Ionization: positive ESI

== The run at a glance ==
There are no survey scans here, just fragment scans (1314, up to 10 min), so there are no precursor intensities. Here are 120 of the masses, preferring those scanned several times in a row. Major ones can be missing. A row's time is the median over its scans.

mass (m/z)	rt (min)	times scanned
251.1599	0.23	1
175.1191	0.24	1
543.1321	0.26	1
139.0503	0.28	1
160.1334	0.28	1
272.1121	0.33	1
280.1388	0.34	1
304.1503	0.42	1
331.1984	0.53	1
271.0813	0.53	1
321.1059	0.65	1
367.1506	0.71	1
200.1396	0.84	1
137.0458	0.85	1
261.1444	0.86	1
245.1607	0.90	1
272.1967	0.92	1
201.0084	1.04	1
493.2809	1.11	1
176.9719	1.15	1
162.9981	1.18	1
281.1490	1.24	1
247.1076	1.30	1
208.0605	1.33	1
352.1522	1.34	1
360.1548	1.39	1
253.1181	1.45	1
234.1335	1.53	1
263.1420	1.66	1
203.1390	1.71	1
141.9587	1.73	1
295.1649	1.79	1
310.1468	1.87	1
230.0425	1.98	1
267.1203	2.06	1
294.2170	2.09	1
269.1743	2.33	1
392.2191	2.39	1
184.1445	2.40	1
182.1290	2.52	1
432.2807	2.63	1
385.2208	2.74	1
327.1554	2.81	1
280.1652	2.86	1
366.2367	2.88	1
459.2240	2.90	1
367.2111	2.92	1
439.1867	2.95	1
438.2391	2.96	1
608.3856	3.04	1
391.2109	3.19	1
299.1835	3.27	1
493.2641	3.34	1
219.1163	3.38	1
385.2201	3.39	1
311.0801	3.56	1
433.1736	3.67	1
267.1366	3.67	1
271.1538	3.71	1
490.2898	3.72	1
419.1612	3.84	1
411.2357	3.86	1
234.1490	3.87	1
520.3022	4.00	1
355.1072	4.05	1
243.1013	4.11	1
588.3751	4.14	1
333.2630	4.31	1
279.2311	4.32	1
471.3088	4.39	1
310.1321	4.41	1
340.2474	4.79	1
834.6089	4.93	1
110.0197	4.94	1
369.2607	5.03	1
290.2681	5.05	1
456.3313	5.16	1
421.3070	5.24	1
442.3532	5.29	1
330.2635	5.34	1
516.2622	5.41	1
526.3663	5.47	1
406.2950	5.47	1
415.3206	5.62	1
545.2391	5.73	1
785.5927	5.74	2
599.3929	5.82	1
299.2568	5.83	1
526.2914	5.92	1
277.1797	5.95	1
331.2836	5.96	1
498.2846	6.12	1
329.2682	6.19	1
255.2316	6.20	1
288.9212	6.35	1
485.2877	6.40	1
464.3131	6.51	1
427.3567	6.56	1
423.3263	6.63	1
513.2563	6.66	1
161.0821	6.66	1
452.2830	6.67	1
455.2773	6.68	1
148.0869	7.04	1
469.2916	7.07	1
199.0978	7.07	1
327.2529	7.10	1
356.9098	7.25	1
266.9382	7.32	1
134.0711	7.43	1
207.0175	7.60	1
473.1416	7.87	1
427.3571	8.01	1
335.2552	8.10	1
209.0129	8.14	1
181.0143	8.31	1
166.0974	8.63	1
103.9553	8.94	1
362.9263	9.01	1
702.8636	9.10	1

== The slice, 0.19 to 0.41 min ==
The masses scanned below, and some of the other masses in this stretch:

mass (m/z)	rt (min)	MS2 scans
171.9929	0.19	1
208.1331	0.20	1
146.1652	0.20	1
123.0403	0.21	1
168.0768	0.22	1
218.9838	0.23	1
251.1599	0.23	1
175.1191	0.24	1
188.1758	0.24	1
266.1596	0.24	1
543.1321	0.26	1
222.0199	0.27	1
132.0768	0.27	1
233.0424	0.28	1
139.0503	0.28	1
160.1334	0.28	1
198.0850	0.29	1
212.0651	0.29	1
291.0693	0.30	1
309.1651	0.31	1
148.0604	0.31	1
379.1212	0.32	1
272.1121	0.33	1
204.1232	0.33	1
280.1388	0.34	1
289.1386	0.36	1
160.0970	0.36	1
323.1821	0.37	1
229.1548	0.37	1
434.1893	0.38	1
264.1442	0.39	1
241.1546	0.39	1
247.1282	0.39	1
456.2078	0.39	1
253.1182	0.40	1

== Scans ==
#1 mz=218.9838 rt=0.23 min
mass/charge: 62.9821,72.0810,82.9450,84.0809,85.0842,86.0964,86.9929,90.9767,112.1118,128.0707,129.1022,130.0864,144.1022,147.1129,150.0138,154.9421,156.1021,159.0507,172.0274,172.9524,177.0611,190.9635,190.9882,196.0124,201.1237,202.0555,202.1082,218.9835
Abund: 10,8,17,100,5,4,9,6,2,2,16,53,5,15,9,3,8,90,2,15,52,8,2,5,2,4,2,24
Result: Reads as inorganic or metal-containing ion. This scan alone may not settle the call.

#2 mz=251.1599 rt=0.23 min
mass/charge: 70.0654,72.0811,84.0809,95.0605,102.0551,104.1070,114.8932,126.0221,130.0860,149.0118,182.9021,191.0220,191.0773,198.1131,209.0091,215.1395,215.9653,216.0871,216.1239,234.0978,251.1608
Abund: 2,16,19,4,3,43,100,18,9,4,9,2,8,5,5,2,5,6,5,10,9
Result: Composition C10H23N2O5+; not identified further. This scan alone may not settle the call. Much of the strong signal is not assigned to this ion.

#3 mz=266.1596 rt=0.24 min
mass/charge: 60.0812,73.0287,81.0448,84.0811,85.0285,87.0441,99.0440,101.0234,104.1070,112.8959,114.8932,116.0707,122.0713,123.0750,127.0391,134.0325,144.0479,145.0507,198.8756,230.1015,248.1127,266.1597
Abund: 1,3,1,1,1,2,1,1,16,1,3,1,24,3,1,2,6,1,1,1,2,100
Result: Mass differences fit C6H10O5 to 104.1070. Fragments: 104.1070 C5H14NO+, 87.0441 C4H7O2+, 85.0285 C4H5O2+, 73.0287 C3H5O2+. Composition C11H24NO6+; not identified further.

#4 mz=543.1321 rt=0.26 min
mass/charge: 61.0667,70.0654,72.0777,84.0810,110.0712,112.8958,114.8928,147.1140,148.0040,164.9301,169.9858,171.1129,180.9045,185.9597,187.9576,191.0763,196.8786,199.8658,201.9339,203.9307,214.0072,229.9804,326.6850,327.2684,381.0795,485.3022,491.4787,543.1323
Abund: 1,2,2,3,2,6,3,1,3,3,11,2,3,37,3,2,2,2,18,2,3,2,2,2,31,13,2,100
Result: Mass differences fit C6H10O5 to 381.0795. Composition C21H28NaO15+; not identified further. This scan alone may not settle the call.

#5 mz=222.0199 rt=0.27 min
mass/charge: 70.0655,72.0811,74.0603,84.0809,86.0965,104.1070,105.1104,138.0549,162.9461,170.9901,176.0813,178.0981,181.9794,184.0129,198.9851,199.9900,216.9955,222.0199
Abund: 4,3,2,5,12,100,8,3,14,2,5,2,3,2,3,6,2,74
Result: Mass differences fit C3H9N to 162.9461. Tentative composition C5H13KNO4S+. The call may need more than this one scan. Much of the strong signal is not assigned to this ion.

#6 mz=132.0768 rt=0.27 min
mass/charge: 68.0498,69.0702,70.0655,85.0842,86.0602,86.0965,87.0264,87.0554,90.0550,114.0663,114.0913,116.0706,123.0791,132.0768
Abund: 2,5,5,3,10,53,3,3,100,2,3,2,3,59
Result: Likely Creatine, CN(CC(=O)O)C(=N)N (C4H9N3O2, [M+H]+).
Chance of each structure for C4H9N3O2 [M+H]+: 88% Creatine, CN(CC(=O)O)C(=N)N; 12% not listed

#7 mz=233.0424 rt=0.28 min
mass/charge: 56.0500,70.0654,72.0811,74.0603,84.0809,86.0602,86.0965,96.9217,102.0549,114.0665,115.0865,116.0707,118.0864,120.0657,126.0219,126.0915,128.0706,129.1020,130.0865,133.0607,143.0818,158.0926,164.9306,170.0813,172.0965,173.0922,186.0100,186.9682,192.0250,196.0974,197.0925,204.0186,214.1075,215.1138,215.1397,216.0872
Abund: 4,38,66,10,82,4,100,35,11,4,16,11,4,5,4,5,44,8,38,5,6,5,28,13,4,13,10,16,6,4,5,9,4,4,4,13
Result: Small ions: 116.0707 C5H10NO2+, 102.0549 C4H8NO2+, 84.0809 C5H10N+, 72.0811 C4H10N+, 70.0654 C4H8N+. Often a marker: 84.0809 (lysine or pipecolate immonium), 70.0654 (proline immonium); isomers are possible. No formula scored well. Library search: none.

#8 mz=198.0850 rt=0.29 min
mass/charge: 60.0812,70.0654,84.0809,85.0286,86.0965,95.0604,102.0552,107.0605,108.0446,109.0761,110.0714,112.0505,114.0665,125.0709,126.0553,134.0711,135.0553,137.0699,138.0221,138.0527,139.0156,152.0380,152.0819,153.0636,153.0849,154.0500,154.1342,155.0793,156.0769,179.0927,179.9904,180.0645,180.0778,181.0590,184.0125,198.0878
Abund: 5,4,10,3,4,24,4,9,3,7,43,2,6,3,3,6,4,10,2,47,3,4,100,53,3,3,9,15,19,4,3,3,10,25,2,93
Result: Mass differences fit NH3 to 181.0590, HNCO to 155.0793, CH3NO to 153.0636. Small ions: 156.0769 C6H10N3O2+, 60.0812 C3H10N+. No formula scored well. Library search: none.

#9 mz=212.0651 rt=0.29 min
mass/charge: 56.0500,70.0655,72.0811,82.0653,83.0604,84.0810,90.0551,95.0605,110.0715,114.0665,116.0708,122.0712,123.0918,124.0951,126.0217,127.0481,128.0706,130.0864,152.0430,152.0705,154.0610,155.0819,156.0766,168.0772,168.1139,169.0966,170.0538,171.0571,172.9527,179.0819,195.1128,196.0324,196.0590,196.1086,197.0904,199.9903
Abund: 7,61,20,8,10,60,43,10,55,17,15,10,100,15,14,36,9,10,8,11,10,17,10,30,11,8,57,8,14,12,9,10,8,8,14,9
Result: Mass differences fit C2H2O to 170.0538. Small ions: 154.0610 C6H8N3O2+, 116.0708 C5H10NO2+, 95.0605 C5H7N2+, 90.0551 C3H8NO2+, 70.0655 C4H8N+. Often a marker: 70.0655 (proline immonium); isomers are possible. No formula scored well. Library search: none.

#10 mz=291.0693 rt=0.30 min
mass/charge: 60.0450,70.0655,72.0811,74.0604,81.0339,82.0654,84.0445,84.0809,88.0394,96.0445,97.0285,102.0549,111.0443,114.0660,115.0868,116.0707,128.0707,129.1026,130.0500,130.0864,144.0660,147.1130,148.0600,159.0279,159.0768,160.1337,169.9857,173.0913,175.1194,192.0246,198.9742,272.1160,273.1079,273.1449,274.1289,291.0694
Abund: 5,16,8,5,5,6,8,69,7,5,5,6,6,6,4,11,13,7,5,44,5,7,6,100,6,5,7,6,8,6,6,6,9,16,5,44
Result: Mass differences fit C5H8O4 to 159.0279. [M+Na]+ of C10H12N4O5; best candidate, uncertain: Inosine, O=c1nc[nH]c2c1ncn2C1OC(CO)C(O)C1O. This scan alone may not settle the call.
Chance of each structure for C10H12N4O5 [M+Na]+: 60% Inosine, O=c1nc[nH]c2c1ncn2C1OC(CO)C(O)C1O; 3% 2-(hydroxymethyl)-5-(7H-purin-6-yloxy)oxolane-3,4-diol, OCC1OC(Oc2ncnc3nc[nH]c23)C(O)C1O; 37% not listed

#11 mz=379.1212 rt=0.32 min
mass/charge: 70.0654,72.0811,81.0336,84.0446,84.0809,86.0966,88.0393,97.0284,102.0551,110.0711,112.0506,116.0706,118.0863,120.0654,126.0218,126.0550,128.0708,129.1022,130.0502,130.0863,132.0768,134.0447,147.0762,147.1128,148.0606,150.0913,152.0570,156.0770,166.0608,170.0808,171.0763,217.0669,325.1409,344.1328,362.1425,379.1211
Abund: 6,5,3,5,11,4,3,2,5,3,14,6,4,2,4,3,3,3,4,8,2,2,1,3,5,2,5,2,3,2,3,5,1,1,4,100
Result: Small ions: 130.0863 C6H12NO2+, 116.0706 C5H10NO2+, 112.0506 C4H6N3O+, 84.0809 C5H10N+, 70.0654 C4H8N+. Often a marker: 84.0809 (lysine or pipecolate immonium), 70.0654 (proline immonium); isomers are possible. No formula scored well. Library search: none.

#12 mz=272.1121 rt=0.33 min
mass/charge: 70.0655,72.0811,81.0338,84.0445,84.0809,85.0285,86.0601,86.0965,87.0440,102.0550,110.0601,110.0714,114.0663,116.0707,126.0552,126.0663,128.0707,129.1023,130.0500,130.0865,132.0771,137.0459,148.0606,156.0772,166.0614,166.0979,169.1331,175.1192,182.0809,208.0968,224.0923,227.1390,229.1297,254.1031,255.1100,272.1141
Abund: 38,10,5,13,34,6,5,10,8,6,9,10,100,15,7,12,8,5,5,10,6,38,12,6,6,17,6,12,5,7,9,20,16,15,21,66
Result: Small ions: 137.0459 C5H5N4O+, 116.0707 C5H10NO2+, 114.0663 C4H8N3O+, 84.0809 C5H10N+, 70.0655 C4H8N+. Often a marker: 84.0809 (lysine or pipecolate immonium), 70.0655 (proline immonium); isomers are possible. No formula scored well. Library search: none.

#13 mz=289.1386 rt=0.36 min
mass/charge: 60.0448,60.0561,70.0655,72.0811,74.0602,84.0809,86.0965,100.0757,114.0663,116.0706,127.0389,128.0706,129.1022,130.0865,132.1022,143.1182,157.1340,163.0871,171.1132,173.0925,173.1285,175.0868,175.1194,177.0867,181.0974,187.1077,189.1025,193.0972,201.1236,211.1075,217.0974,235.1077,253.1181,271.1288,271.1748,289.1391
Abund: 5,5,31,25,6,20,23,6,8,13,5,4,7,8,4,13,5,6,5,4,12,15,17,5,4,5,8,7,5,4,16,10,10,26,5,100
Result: Mass differences fit H2O to 271.1288, 2 H2O to 253.1181, 3 H2O to 235.1077. Tentative composition C12H21N2O6+. This scan alone may not settle the call.

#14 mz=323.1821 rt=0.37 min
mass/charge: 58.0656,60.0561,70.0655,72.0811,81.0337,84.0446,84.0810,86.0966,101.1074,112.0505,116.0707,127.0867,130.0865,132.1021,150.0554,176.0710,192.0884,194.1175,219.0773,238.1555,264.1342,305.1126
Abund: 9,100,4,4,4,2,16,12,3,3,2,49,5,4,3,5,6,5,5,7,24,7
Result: Small ions: 130.0865 C6H12NO2+, 127.0867 C6H11N2O+, 86.0966 C5H12N+, 84.0810 C5H10N+, 58.0656 C3H8N+. Often a marker: 84.0810 (lysine or pipecolate immonium); isomers are possible. Candidate ion formulas, none certain: C14H23N6O3+ 0.13. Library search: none.

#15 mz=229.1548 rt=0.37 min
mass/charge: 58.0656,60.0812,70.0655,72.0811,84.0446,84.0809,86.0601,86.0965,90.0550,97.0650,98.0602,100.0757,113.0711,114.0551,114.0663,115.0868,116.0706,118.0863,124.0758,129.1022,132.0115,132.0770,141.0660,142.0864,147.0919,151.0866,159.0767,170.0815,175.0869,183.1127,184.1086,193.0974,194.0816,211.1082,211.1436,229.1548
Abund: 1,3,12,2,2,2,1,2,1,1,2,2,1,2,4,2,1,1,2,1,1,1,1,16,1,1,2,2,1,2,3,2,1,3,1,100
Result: Mass differences fit C2H6O to 183.1127, C3H9N to 170.0815. Likely formula C11H20N2O3 ([M+H]+, ion C11H21N2O3+).

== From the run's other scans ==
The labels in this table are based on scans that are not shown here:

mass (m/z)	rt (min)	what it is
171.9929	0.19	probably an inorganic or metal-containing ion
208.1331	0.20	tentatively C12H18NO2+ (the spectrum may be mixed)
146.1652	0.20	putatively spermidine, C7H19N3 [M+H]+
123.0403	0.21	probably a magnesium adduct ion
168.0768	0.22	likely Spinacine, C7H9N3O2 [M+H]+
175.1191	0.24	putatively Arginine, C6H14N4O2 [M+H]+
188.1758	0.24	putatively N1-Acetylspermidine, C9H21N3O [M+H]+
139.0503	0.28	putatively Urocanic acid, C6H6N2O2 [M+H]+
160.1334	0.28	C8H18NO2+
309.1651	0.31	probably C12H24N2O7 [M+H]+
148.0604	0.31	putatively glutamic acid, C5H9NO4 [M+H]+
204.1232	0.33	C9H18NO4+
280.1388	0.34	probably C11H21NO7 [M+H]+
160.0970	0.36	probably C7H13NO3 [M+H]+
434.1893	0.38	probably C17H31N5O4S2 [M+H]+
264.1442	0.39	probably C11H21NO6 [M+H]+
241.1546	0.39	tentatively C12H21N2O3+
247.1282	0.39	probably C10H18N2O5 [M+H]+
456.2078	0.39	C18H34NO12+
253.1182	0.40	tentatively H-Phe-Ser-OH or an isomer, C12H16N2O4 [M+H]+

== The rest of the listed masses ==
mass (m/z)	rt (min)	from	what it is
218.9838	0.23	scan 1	probably an inorganic or metal-containing ion
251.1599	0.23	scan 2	probably C10H23N2O5+ (the spectrum may be mixed)
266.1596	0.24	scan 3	probably C11H24NO6+
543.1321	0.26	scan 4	probably C21H28NaO15+
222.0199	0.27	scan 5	tentatively C5H13KNO4S+ (the spectrum may be mixed)
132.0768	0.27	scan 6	likely Creatine, C4H9N3O2 [M+H]+
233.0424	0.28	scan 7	no label
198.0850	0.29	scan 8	no label
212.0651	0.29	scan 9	no label
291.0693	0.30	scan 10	tentatively Inosine, C10H12N4O5 [M+Na]+
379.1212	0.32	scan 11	no label
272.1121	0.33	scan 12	no label
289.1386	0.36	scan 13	tentatively C12H21N2O6+
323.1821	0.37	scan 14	no label
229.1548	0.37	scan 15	probably C11H20N2O3 [M+H]+